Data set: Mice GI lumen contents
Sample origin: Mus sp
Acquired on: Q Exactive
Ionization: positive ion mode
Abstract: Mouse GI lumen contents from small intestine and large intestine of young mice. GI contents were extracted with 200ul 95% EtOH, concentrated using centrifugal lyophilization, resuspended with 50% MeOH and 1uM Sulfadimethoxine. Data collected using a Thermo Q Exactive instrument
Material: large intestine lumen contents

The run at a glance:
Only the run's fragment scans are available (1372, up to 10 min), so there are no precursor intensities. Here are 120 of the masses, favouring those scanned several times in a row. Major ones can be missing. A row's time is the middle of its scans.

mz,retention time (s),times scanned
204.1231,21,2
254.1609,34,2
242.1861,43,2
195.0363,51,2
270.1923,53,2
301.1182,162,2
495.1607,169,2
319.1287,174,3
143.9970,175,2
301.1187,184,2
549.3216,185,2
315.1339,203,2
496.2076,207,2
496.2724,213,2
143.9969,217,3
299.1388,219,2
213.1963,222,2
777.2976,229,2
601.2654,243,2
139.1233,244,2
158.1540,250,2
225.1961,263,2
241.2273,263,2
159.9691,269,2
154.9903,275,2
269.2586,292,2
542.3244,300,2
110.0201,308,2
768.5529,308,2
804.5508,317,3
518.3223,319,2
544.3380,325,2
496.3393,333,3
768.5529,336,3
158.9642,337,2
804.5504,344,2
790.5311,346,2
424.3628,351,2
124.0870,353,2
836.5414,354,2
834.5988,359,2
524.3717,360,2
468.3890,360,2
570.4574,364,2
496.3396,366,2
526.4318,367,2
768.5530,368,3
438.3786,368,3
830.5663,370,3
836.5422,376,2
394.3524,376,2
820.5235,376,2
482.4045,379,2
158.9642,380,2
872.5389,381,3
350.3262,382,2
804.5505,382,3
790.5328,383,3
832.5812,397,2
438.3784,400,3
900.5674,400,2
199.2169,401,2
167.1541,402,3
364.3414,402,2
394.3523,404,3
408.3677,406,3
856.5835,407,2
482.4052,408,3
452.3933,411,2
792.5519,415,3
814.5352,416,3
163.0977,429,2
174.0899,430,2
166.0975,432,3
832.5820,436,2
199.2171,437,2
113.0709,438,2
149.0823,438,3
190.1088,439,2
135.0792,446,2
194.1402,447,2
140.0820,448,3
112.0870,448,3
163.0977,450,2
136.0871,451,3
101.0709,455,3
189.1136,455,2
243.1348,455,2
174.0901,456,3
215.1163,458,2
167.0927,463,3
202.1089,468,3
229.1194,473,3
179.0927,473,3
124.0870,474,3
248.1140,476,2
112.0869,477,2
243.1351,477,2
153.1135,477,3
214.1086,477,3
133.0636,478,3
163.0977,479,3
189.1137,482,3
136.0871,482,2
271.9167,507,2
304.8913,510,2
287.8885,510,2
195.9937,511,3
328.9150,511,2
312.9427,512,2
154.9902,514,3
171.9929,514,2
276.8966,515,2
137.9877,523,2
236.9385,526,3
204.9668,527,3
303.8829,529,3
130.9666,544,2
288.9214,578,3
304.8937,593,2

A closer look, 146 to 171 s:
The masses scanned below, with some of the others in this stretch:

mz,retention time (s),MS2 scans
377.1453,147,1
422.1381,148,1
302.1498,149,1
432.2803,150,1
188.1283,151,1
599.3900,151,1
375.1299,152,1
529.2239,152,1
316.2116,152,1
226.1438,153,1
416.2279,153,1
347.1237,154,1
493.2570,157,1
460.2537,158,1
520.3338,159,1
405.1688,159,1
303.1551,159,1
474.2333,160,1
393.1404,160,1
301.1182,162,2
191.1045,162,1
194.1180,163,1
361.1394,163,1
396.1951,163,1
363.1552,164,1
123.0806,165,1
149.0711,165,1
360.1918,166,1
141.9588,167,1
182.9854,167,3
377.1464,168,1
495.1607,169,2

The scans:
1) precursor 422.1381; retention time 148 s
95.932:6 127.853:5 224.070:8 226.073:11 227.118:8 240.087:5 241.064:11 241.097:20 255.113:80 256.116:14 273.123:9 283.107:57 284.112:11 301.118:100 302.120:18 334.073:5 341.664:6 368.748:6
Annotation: Fragments: 301.118 C16H17N2O4+, 255.113 C15H15N2O2+. Ion C19H24N3O6S+, likely [M+H]+ of C19H23N3O6S; structure open. Confidence 0.90.

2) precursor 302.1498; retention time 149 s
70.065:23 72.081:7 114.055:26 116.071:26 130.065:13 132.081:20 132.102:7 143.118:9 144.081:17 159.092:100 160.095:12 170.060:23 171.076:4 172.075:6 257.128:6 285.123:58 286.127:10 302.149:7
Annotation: The precursor loses H3N (ammonia) to 285.123, CH3NO (formamide (or NH3 + CO)) to 257.128. Characteristic ions: 159.092 tryptophan immonium. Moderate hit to trp-pro, NC(Cc1c[nH]c2ccccc12)C(=O)N1CCCC1C(=O)O; C16H19N3O3 as [M+H]+. The formula is firmer than the structure.

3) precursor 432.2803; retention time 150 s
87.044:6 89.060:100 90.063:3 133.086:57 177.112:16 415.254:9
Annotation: Fragment formulas: 415.254 C18H39O10+, 177.112 C8H17O4+, 133.086 C6H13O3+, 89.060 C4H9O2+. [M+NH4]+ of C18H38O10, probably Nonaethylene glycol, OCCOCCOCCOCCOCCOCCOCCOCCOCCO. Confidence 0.87.
Chance of each structure for C18H38O10 [M+NH4]+:
  0.87 Nonaethylene glycol, OCCOCCOCCOCCOCCOCCOCCOCCOCCO
  0.13 none of these

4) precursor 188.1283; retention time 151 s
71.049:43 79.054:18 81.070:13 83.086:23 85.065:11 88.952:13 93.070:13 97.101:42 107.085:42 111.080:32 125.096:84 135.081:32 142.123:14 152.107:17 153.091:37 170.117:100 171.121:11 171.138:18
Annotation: Fragments: 170.117 C9H16NO2+, 125.096 C8H13O+. The ion is C9H18NO3+. Confidence 0.96.
Chance of each structure for C9H17NO3 [M+H]+:
  0.06 9-amino-9-oxononanoic acid, NC(=O)CCCCCCCC(=O)O
  0.04 8-amino-7-oxononanoic acid, CC(N)C(=O)CCCCCC(=O)O
  0.90 none of these

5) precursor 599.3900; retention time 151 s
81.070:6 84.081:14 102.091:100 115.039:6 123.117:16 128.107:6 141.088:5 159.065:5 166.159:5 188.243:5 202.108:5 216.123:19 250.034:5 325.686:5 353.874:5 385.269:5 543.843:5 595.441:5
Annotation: Small ions: 128.107 C7H14NO+, 123.117 C9H15+, 102.091 C5H12NO+, 84.081 C5H10N+, 81.070 C6H9+. Ranked ion formulas (unconfirmed): C31H55N2O9+, score 0.38.

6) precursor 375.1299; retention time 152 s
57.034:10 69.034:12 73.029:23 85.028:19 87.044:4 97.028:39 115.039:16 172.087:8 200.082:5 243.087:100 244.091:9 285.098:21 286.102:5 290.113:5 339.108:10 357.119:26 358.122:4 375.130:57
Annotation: Mass differences fit H2O to 357.119, 2 H2O to 339.108, C5H8O4 to 243.087. Fragments: 357.119 C17H17N4O5+, 243.087 C12H11N4O2+, 97.028 C5H5O2+. Ion C17H19N4O6+, likely [M+H]+ of C17H18N4O6; structure open. Confidence 0.99.

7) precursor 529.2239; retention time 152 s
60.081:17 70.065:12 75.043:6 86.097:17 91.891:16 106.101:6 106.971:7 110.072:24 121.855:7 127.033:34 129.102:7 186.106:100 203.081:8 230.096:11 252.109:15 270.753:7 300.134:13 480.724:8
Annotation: Small ions: 129.102 C6H13N2O+, 110.072 C5H8N3+, 86.097 C5H12N+, 70.065 C4H8N+, 60.081 C3H10N+.

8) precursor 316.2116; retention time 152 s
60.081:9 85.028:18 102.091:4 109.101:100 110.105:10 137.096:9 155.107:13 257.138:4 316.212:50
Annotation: Fragments: 155.107 C9H15O2+, 109.101 C8H13+, 85.028 C4H5O2+. The ion is C16H30NO5+. Confidence 1.00.

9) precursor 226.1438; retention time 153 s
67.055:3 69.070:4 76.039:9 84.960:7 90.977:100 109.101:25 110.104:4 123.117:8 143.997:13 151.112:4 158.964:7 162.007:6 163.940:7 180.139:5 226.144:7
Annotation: Fragments: 109.101 C8H13+, 76.039 C2H6NO2+. Ion formula probably C12H20NO3+. Some main peaks are unassigned, so the spectrum may be mixed.

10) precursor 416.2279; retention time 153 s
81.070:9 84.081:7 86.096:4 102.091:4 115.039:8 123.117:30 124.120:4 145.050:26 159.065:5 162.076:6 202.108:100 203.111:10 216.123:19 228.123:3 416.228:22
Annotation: Assigned ions: 202.108 C9H16NO4+, 123.117 C9H15+. Ion C20H34NO8+, likely [M+H]+ of C20H33NO8; structure open. Confidence 0.93.
Chance of each structure for C20H33NO8 [M+H]+:
  0.21 COC(=O)CCC(=O)OC1CC(C)(C)N(CCOC(=O)CCC(=O)O)C(C)(C)C1 (in silico)
  0.79 none of these

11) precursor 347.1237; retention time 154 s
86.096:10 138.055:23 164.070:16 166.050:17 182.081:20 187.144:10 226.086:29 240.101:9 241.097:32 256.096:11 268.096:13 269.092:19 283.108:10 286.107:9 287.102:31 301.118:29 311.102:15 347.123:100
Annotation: Fragment formulas: 301.118 C16H17N2O4+, 287.102 C15H15N2O4+, 241.097 C14H13N2O2+, 226.086 C14H12NO2+. Ion formula probably C17H19N2O6+. Confidence 0.57.
Chance of each structure for C17H18N2O6 [M+H]+:
  0.13 O=Cc1cc(CCC(=O)O)c(Cc2[nH]c(C=O)cc2CCC(=O)O)[nH]1
  0.87 none of these

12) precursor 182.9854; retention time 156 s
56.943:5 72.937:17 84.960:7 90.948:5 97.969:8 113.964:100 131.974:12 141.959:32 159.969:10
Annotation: Reads as inorganic or metal-containing ion. Confidence 0.80.

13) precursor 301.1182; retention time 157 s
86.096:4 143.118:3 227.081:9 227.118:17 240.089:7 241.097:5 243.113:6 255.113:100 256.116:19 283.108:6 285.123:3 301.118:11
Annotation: Assigned product ions: 255.113 C15H15N2O2+, 227.118 C14H15N2O+. The ion is C16H17N2O4+. Confidence 1.00.

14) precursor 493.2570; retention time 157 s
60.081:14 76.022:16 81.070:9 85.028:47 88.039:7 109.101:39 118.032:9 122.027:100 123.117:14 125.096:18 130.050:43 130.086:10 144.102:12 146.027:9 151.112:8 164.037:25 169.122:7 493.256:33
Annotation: Ranked ion formulas (unconfirmed): C22H41N2O8S+, score 0.56. If C22H41N2O8S+: assigned ions: 122.027 C3H8NO2S+, 85.028 C4H5O2+.

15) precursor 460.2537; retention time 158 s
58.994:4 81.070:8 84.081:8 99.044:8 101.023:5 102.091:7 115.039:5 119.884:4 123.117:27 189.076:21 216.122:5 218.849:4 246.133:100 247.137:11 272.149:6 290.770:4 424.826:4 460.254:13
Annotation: Ion formula probably C22H38NO9+. This scan alone may not settle the call. Confidence 0.73.

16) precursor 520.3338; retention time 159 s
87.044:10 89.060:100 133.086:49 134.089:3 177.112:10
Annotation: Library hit: undecaethylene glycol; C22H46O12; [M+NH4]+; OCCOCCOCCOCCOCCOCCOCCOCCOCCOCCOCCO.

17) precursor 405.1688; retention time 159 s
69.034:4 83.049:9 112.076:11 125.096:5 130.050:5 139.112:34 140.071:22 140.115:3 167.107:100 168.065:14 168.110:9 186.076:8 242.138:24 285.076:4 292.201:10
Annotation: Small ions: 168.065 C8H10NO3+, 140.071 C7H10NO2+, 139.112 C9H15O+, 112.076 C6H10NO+, 83.049 C5H7O+. Ranked ion formulas (unconfirmed): C17H29N2O7S+, score 0.24.

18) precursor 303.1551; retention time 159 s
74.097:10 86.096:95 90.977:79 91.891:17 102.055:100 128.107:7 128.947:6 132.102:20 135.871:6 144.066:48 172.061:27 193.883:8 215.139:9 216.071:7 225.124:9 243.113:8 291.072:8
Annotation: Assigned ions: 144.066 C6H10NO3+, 102.055 C4H8NO2+, 86.096 C5H12N+. Ion C13H23N2O6+, likely [M+H]+ of C13H22N2O6; structure open. Confidence 0.94. Likely class: Carboxylic acids and derivatives.

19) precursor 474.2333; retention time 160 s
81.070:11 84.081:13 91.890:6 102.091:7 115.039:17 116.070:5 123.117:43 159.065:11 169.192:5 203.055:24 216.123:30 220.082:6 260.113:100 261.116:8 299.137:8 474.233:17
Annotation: Assigned product ions: 260.113 C11H18NO6+, 216.123 C10H18NO4+, 123.117 C9H15+. Ion formula probably C22H36NO10+. Confidence 0.70.

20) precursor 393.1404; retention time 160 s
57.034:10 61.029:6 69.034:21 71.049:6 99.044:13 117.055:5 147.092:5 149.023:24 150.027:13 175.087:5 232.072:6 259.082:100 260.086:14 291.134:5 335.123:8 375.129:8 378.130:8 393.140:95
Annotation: Ion C17H21N4O7+, likely [M+H]+ of C17H20N4O7; structure open. Confidence 0.88. Likely class: Pteridines and derivatives.
Chance of each structure for C17H20N4O7 [M+H]+:
  0.19 Cc1cc2nc3c(=O)[nH]c(=O)nc-3n(CC(O)C(O)C(O)CO)c2cc1CO
  0.16 Riboflavol, Cc1cc2nc3c(=O)n(O)c(=O)nc-3n(CC(O)C(O)C(O)CO)c2cc1C
  0.09 Cc1cc2c(nc3c(=O)[nH]c(=O)nc-3n2CC(O)C(O)C(O)CO)c(O)c1C (in silico)
  0.05 Cc1cc2c(cc1C)[n+]([O-])c1c(=O)[nH]c(=O)nc-1n2CC(O)C(O)C(O)CO
  0.04 Cc1cc2nc3c(=O)[nH]c(=O)nc-3n(CC(O)C(O)C(O)CO)c2c(O)c1C (in silico)
  0.47 none of these

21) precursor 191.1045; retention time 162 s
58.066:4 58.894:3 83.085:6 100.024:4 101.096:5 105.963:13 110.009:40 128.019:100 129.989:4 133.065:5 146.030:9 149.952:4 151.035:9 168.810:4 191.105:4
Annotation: Small ions: 101.096 C6H13O+, 83.085 C6H11+.

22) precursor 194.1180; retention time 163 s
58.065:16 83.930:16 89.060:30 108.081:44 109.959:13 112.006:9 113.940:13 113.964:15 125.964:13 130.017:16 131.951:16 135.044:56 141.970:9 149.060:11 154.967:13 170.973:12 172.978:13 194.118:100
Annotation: Mass differences fit C2H7N to 149.060, C3H9N to 135.044. Ion formula probably C11H16NO2+. This scan alone may not settle the call.

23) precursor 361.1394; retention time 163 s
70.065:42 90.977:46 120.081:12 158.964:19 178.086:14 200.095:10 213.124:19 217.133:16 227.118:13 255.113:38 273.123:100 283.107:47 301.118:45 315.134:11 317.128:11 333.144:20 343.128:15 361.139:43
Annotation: Fragment formulas: 333.144 C17H21N2O5+, 301.118 C16H17N2O4+, 283.107 C16H15N2O3+, 273.123 C15H17N2O3+, 255.113 C15H15N2O2+, 70.065 C4H8N+. Ion C18H21N2O6+, likely [M+H]+ of C18H20N2O6; structure open. Confidence 0.91.
Chance of each structure for C18H20N2O6 [M+H]+:
  0.09 CC1=C(CCC(=O)O)C(=Cc2[nH]c(C=O)c(C)c2CCC(=O)O)NC1=O (in silico)
  0.03 Cc1c(-c2[nH]c(C=O)c(CCC(=O)O)c2C)[nH]c(C=O)c1CCC(=O)O (in silico)
  0.03 Cc1c(C=O)[nH]c(-c2[nH]c(C=O)c(C)c2CCC(=O)O)c1CCC(=O)O (in silico)
  0.85 none of these

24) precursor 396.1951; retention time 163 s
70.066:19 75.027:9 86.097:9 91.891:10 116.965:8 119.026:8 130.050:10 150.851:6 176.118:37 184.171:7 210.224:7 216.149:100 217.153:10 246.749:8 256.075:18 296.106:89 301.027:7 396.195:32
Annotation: Small ions: 130.050 C5H8NO3+, 86.097 C5H12N+, 70.066 C4H8N+. Ranked ion formulas (unconfirmed): C19H30N3O4S+, score 0.40.

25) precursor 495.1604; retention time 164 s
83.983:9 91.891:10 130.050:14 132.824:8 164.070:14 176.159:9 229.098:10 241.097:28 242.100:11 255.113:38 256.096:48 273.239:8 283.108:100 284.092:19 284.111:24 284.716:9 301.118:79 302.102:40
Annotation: Fragments: 302.102 C16H16NO5+, 301.118 C16H17N2O4+, 283.108 C16H15N2O3+, 256.096 C15H14NO3+, 255.113 C15H15N2O2+, 241.097 C14H13N2O2+. Ion formula probably C22H27N2O11+. Confidence 0.79.

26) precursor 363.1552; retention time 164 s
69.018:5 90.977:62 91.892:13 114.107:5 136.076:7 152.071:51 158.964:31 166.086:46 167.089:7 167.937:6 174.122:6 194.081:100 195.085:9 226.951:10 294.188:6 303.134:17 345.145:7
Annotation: Mass differences fit C2H4O2 to 303.134. Small ions: 152.071 C8H10NO2+, 136.076 C8H10NO+.

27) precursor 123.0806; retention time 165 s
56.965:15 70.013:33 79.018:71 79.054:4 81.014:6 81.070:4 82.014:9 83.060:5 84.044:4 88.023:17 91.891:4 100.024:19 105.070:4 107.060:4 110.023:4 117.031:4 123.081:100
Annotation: Fragments: 105.070 C8H9+, 81.070 C6H9+, 79.054 C6H7+, 79.018 C5H3O+. Ion C8H11O+, likely [M+H]+ of C8H10O; structure open.

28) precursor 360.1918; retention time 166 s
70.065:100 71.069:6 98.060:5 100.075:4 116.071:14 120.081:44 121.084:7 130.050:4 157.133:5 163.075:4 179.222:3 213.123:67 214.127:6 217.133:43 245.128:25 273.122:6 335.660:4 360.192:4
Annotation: Peaks explained: 213.123 C10H17N2O3+, 120.081 C8H10N+, 70.065 C4H8N+. [M+H]+ of C19H25N3O4; probably Phe-Pro-Pro, NC(Cc1ccccc1)C(=O)N1CCCC1C(=O)N1CCCC1C(=O)O or a near isomer. Confidence 0.73.

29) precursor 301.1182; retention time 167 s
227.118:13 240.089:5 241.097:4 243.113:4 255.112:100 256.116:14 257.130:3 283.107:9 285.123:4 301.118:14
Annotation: Fragments: 283.107 C16H15N2O3+, 255.112 C15H15N2O2+, 241.097 C14H13N2O2+, 227.118 C14H15N2O+. The ion is C16H17N2O4+. Confidence 1.00.

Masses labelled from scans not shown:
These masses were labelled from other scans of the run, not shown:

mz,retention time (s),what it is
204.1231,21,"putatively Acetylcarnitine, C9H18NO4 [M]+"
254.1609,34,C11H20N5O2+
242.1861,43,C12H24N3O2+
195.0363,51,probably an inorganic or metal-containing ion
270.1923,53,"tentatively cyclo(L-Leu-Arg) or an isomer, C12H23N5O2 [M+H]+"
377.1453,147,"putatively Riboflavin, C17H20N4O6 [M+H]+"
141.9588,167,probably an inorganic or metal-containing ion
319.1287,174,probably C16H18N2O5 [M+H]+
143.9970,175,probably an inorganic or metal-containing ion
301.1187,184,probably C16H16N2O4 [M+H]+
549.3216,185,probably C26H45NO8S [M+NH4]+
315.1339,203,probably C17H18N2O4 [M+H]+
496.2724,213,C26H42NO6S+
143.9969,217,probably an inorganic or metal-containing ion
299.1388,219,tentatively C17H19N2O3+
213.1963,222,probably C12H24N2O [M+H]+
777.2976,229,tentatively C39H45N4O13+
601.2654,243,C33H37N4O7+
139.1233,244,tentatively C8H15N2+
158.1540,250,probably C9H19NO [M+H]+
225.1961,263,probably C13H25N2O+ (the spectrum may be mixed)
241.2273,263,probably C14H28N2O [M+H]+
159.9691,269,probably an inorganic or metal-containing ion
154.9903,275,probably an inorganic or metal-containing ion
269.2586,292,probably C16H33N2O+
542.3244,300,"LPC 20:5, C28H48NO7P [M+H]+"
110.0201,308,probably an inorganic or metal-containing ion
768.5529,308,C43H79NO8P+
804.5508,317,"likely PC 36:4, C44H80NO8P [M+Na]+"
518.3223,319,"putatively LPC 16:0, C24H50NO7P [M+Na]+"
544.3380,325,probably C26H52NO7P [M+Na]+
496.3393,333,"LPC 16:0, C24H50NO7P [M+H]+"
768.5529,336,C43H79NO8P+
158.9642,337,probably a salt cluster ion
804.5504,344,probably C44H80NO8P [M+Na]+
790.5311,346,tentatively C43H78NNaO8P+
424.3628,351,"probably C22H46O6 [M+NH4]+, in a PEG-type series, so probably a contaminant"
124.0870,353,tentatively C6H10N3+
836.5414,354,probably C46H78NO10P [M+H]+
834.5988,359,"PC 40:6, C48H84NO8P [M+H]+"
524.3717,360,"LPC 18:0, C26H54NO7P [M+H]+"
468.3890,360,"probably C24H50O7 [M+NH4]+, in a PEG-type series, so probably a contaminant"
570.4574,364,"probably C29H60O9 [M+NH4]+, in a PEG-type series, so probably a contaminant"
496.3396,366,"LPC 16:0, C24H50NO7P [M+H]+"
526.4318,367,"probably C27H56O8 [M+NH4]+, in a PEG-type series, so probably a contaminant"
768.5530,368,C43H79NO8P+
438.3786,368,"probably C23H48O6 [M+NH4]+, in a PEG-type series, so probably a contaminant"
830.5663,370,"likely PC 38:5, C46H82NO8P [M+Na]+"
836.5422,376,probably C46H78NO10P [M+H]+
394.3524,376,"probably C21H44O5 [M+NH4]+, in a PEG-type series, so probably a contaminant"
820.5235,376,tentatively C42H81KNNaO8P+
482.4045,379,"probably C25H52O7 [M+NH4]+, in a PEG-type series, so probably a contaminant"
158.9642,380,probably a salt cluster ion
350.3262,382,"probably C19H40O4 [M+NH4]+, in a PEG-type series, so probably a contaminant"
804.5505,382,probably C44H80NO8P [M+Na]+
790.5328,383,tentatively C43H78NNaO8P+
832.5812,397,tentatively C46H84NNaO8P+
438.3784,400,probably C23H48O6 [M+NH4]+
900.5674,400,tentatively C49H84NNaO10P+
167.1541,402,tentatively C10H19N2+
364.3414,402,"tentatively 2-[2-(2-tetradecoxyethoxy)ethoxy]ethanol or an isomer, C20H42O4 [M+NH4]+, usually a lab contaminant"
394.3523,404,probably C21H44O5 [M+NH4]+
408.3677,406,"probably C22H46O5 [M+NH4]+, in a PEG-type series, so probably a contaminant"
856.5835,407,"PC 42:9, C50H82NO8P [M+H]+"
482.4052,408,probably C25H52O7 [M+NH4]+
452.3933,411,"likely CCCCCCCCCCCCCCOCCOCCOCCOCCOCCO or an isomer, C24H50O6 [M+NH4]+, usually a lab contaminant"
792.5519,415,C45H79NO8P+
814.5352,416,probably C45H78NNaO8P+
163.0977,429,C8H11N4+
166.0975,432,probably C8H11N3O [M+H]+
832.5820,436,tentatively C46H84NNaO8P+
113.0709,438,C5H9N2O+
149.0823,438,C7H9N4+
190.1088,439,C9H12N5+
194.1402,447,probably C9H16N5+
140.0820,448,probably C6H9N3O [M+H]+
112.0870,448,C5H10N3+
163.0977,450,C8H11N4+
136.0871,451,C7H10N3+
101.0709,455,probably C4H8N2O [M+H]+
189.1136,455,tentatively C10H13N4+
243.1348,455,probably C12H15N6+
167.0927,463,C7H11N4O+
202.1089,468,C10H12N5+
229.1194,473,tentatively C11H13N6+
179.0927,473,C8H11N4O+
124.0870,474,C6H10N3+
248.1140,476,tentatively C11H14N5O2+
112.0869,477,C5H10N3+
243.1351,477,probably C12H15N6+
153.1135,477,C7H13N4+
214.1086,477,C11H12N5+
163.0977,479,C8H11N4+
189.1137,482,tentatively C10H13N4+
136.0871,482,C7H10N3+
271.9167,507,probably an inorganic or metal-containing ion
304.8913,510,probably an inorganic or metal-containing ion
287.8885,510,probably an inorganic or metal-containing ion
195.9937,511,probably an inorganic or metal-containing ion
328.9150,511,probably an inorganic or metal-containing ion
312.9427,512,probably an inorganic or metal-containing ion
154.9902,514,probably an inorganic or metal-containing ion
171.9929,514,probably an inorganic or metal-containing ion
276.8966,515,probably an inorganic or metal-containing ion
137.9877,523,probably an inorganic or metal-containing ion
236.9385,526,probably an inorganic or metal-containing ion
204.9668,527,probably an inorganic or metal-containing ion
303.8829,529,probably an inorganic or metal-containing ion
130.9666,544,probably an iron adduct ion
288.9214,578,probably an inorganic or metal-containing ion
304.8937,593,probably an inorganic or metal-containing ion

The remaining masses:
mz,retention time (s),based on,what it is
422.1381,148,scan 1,probably C19H23N3O6S [M+H]+
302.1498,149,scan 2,"tentatively trp-pro or an isomer, C16H19N3O3 [M+H]+"
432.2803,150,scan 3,"likely Nonaethylene glycol, C18H38O10 [M+NH4]+, usually a lab contaminant"
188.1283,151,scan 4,C9H18NO3+
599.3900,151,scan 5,unlabelled
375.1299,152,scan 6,probably C17H18N4O6 [M+H]+
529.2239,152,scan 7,unlabelled
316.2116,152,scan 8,C16H30NO5+
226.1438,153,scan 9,tentatively C12H20NO3+ (the spectrum may be mixed)
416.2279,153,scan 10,probably C20H33NO8 [M+H]+
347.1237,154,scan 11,tentatively C17H19N2O6+
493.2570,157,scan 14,unlabelled
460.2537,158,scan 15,tentatively C22H38NO9+
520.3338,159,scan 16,"putatively undecaethylene glycol, C22H46O12 [M+NH4]+, usually a lab contaminant"
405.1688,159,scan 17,unlabelled
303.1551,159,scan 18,probably C13H22N2O6 [M+H]+
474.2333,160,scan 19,tentatively C22H36NO10+
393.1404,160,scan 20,probably C17H20N4O7 [M+H]+
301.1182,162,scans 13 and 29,C16H17N2O4+
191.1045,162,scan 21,unlabelled
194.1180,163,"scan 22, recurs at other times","tentatively C11H16NO2+ (perhaps background, or a peak's tail)"
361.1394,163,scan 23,probably C18H20N2O6 [M+H]+
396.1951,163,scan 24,unlabelled
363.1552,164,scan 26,unlabelled
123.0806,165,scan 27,probably C8H10O [M+H]+
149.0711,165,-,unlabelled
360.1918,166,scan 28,"likely Phe-Pro-Pro or an isomer, C19H25N3O4 [M+H]+"
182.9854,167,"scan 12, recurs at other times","probably an inorganic or metal-containing ion (perhaps background, or a peak's tail)"
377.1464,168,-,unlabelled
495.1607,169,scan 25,tentatively C22H27N2O11+
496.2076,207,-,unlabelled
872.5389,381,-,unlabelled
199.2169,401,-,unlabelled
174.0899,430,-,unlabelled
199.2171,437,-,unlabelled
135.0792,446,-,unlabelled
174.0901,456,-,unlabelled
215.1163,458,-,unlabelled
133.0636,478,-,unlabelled